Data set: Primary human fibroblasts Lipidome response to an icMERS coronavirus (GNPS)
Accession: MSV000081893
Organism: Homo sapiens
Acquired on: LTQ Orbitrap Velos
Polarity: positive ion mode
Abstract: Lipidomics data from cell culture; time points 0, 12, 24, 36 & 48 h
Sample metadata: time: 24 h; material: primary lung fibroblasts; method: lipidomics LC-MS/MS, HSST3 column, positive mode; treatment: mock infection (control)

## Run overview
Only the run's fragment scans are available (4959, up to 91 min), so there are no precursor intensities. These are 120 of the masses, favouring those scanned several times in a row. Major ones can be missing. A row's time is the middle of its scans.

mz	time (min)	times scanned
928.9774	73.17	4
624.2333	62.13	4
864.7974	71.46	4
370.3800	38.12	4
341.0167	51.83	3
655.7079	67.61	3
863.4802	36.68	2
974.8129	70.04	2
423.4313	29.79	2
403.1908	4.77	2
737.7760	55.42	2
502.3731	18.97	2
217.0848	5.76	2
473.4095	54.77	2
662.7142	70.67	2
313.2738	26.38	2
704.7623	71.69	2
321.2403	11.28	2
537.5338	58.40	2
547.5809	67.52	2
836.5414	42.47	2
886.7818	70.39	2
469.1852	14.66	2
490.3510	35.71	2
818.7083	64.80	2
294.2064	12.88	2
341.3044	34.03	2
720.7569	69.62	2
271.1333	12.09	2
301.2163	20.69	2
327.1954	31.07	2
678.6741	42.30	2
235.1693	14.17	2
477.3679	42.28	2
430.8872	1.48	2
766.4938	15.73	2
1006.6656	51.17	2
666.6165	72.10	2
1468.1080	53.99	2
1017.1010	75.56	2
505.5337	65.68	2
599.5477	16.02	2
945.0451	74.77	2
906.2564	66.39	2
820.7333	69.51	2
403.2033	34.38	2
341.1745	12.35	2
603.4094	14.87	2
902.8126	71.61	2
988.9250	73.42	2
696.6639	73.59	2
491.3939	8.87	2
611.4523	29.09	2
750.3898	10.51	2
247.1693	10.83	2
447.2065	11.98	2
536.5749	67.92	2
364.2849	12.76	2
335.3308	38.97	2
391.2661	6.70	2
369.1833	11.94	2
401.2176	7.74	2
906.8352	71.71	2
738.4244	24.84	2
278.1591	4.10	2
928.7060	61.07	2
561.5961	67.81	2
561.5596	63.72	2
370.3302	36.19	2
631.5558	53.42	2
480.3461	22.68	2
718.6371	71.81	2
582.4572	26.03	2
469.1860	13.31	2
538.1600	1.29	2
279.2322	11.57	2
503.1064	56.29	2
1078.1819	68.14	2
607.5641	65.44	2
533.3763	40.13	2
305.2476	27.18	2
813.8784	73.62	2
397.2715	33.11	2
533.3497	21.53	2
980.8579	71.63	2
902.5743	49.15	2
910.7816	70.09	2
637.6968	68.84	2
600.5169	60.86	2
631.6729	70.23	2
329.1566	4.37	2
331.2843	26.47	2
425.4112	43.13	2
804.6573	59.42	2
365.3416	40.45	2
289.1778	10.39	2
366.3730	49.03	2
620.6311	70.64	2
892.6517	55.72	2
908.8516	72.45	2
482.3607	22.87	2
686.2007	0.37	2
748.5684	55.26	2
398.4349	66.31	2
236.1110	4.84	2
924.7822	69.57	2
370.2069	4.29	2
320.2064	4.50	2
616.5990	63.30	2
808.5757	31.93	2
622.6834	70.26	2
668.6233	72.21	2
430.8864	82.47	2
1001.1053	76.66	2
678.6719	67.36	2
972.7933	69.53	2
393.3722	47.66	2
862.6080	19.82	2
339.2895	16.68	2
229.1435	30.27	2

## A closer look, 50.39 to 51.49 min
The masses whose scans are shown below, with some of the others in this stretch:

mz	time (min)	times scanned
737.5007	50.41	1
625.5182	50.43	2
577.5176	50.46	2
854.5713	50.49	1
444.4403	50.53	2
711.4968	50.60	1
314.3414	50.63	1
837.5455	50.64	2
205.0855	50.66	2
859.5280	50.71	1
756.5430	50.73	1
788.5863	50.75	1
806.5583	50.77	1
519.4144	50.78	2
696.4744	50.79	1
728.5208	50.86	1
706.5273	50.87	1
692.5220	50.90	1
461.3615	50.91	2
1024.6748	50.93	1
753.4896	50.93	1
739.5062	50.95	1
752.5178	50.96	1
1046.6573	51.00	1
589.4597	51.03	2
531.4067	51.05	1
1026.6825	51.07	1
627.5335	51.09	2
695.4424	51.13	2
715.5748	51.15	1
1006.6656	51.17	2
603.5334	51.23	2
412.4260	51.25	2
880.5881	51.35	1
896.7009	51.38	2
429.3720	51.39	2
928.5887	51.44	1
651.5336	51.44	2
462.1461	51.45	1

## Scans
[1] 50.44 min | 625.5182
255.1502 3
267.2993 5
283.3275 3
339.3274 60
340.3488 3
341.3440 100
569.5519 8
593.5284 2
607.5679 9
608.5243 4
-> Ion formula C39H70NaO4+; adduct and structure open. Another ion of the same compound would help confirm this. Confidence 0.98.
Fragment ions: 339.3274 C22H43O2+; 341.3440 C22H45O2+

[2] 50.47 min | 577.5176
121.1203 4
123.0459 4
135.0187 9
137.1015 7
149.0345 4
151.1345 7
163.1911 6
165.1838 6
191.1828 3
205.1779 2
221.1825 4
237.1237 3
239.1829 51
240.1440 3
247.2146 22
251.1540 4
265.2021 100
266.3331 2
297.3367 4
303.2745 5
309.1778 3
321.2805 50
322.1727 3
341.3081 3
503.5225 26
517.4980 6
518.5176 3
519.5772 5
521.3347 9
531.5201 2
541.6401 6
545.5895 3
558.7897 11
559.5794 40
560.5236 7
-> Ion formula C37H69O4+; adduct and structure open. This scan alone may not settle the call.

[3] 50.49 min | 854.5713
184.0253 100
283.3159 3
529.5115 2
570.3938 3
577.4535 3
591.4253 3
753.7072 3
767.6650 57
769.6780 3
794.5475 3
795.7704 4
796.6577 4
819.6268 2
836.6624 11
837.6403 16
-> Best ion formula, uncertain: C43H85NO13P+. Another ion of the same compound would help confirm this. Confidence 0.60.
Fragment ions: 184.0253 C7H6NO5+

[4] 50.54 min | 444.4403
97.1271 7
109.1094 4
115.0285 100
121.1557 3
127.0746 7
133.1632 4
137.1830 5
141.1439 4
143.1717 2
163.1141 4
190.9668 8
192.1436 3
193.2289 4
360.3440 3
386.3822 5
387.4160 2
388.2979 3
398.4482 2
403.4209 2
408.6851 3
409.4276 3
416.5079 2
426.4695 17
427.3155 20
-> Best ion formula, uncertain: C27H58NO3+. This scan alone may not settle the call.

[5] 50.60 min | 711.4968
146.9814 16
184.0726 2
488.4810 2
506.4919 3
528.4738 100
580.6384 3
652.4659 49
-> Best ion formula, uncertain: C38H73NaO8P+. Another ion of the same compound would help confirm this. Confidence 0.71.
Fragment ions: 146.9814 C2H5NaO4P+

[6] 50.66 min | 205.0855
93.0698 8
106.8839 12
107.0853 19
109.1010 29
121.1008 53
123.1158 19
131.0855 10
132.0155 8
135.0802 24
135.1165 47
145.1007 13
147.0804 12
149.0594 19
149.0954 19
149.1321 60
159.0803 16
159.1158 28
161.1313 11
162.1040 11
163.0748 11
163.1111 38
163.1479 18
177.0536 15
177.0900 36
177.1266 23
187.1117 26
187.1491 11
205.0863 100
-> Ion formula C12H13O3+; adduct and structure open. This scan alone may not settle the call.

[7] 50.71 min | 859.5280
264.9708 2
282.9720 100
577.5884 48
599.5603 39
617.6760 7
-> Best ion formula, uncertain: C43H81NaO13P+. This scan alone may not settle the call.

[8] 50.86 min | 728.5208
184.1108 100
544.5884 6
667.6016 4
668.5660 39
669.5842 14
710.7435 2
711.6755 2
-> A weak lead: PC 32:3, C40H74NO8P, [M+H]+. This scan alone may not settle the call. Confidence 0.67.

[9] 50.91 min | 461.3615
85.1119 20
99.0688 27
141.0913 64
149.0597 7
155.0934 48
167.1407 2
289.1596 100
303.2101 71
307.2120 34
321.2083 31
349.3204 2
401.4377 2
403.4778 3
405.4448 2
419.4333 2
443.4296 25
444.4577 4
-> Ion formula C29H49O4+; adduct and structure open. This scan alone may not settle the call. Much of the strong signal is not assigned to this ion.

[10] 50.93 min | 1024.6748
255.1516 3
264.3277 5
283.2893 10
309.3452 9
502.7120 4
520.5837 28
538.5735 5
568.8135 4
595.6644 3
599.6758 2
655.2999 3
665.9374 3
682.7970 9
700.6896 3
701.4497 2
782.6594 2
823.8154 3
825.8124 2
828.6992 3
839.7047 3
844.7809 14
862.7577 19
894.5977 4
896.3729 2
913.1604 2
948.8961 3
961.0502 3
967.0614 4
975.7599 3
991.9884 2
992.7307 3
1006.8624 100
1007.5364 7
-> Best ion formula, uncertain: C52H98NO18+. Another ion of the same compound would help confirm this. Much of the strong signal is not assigned to this ion.

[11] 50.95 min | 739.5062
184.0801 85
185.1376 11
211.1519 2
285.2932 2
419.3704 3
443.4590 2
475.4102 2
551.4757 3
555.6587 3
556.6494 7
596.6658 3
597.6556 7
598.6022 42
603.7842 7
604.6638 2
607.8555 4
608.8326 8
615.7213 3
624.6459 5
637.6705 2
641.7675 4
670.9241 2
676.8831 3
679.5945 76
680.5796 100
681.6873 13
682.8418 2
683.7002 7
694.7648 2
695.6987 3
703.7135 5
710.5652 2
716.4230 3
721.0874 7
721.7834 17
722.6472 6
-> Best ion formula, uncertain: C41H73NO8P+. The selected precursor is its M+1 isotope peak.

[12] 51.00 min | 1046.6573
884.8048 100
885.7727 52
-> Ion formula C52H97NNaO18+; adduct and structure open. This scan alone may not settle the call.

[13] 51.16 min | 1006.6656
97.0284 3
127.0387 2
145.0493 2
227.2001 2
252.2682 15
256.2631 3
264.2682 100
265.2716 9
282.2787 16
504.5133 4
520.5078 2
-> Likely formula C52H97NO18 ([M+H-H2O]+, ion C52H96NO17+). Confidence 0.97. Likely class: Sphingolipids.
Fragment ions: 252.2682 C17H34N+; 264.2682 C18H34N+; 282.2787 C18H36NO+
Ranked candidates for C52H97NO18 [M+H-H2O]+: CCCCCCCCCCCCCC=CC(O)C(COC1OC(CO)C(OC2OC(CO)C(OC3OC(CO)C(O)C(O)C3O)C(O)C2O)C(O)C1O)NC(=O)CCCCCCCCCCCCCCC 24%; iGb3Cer d18:1/16:0, CCCCCCCCCCCCCC=CC(O)C(COC1OC(CO)C(OC2OC(CO)C(O)C(OC3OC(CO)C(O)C(O)C3O)C2O)C(O)C1O)NC(=O)CCCCCCCCCCCCCCC 6%; CCCCCCCCCCCCCC=CC(O)C(COC1OC(COC2OC(COC3OC(CO)C(O)C(O)C3O)C(O)C(O)C2O)C(O)C(O)C1O)NC(=O)CCCCCCCCCCCCCCC 4%; none of these 66%

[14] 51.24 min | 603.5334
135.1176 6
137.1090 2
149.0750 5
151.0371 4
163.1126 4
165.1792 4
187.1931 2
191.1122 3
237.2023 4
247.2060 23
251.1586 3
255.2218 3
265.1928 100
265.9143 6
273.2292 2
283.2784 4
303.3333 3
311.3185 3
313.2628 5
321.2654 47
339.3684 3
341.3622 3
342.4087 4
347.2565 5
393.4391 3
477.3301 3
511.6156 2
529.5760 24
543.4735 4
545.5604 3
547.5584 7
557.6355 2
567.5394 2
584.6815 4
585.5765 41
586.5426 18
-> Best ion formula, uncertain: C39H71O4+.

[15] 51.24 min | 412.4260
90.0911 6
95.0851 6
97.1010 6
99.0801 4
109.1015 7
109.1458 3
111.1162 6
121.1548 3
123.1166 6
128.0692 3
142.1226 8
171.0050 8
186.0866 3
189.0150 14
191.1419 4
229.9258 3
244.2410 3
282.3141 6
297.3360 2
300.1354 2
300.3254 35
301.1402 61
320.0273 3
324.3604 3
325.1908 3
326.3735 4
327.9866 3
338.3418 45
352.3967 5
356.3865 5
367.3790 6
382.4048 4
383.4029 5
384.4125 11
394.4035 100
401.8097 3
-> Small ions: 111.1162 C8H15+, 109.1015 C8H13+, 97.1010 C7H13+, 90.0911 C4H12NO+.

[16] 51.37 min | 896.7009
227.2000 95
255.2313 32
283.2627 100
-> Tentatively CCCCCCCCCCCCCCCC(=O)OCCOCCOCCOCCOCCOCCOCCOCCOCCOCCOC(=O)CCCCCCCCCCC or a related isomer (C48H94O13, [M+NH4]+). Confidence 0.62. Likely class: Glycerolipids.
Fragment ions: 227.2000 C14H27O2+; 255.2313 C16H31O2+; 283.2627 C18H35O2+

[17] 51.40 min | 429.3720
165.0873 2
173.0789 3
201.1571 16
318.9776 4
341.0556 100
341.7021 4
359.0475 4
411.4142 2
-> Reads as siloxane background ion. This scan alone may not settle the call. Confidence 0.93.

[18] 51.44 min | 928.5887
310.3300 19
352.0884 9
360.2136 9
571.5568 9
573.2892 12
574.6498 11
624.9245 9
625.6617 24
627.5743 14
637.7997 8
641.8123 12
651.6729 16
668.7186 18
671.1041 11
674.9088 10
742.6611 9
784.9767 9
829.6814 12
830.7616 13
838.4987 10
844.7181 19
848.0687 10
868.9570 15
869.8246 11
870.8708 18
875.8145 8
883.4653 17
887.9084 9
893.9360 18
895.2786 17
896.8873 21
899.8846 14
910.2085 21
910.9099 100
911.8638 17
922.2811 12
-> Best ion formula, uncertain: C49H87NO13P+. Much of the strong signal is not assigned to this ion.

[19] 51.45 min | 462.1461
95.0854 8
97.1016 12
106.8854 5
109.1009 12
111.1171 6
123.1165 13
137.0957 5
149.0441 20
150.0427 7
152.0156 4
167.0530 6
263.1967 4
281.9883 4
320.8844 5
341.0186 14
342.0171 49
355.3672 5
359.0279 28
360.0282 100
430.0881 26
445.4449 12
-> Small ions: 111.1171 C8H15+, 97.1016 C7H13+.

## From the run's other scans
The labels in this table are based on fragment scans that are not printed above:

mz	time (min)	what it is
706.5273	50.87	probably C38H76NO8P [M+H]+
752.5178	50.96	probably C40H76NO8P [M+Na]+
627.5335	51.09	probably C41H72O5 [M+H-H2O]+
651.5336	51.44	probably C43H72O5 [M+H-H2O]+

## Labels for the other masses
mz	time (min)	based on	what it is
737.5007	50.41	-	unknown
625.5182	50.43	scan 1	probably C39H70NaO4+
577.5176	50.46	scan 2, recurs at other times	probably C37H69O4+ (perhaps background, or a peak's tail)
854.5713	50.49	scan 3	tentatively C43H85NO13P+
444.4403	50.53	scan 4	tentatively C27H58NO3+
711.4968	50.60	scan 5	tentatively C38H73NaO8P+
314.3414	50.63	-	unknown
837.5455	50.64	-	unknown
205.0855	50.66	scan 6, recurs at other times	probably C12H13O3+ (perhaps background, or a peak's tail)
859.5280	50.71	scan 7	tentatively C43H81NaO13P+
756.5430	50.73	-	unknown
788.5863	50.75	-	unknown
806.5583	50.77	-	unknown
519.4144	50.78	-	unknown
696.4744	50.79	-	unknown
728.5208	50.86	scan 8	tentatively PC 32:3, C40H74NO8P [M+H]+
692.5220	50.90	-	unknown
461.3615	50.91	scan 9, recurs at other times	probably C29H49O4+ (the spectrum may be mixed) (perhaps background, or a peak's tail)
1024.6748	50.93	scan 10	tentatively C52H98NO18+ (the spectrum may be mixed)
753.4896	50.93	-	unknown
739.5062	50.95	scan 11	perhaps an isotope peak of C41H73NO8P+
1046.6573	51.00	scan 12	probably C52H97NNaO18+
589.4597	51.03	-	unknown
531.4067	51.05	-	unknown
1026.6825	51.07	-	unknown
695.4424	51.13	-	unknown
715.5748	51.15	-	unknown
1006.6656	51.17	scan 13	probably C52H97NO18 [M+H-H2O]+
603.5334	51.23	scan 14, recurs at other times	tentatively C39H71O4+ (perhaps background, or a peak's tail)
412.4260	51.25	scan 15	unknown
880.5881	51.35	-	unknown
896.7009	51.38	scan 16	tentatively CCCCCCCCCCCCCCCC(=O)OCCOCCOCCOCCOCCOCCOCCOCCOCCOCCOC(=O)CCCCCCCCCCC or an isomer, C48H94O13 [M+NH4]+, usually a lab contaminant
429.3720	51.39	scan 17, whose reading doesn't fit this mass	unknown
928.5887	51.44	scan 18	tentatively C49H87NO13P+ (the spectrum may be mixed)
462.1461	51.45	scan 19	unknown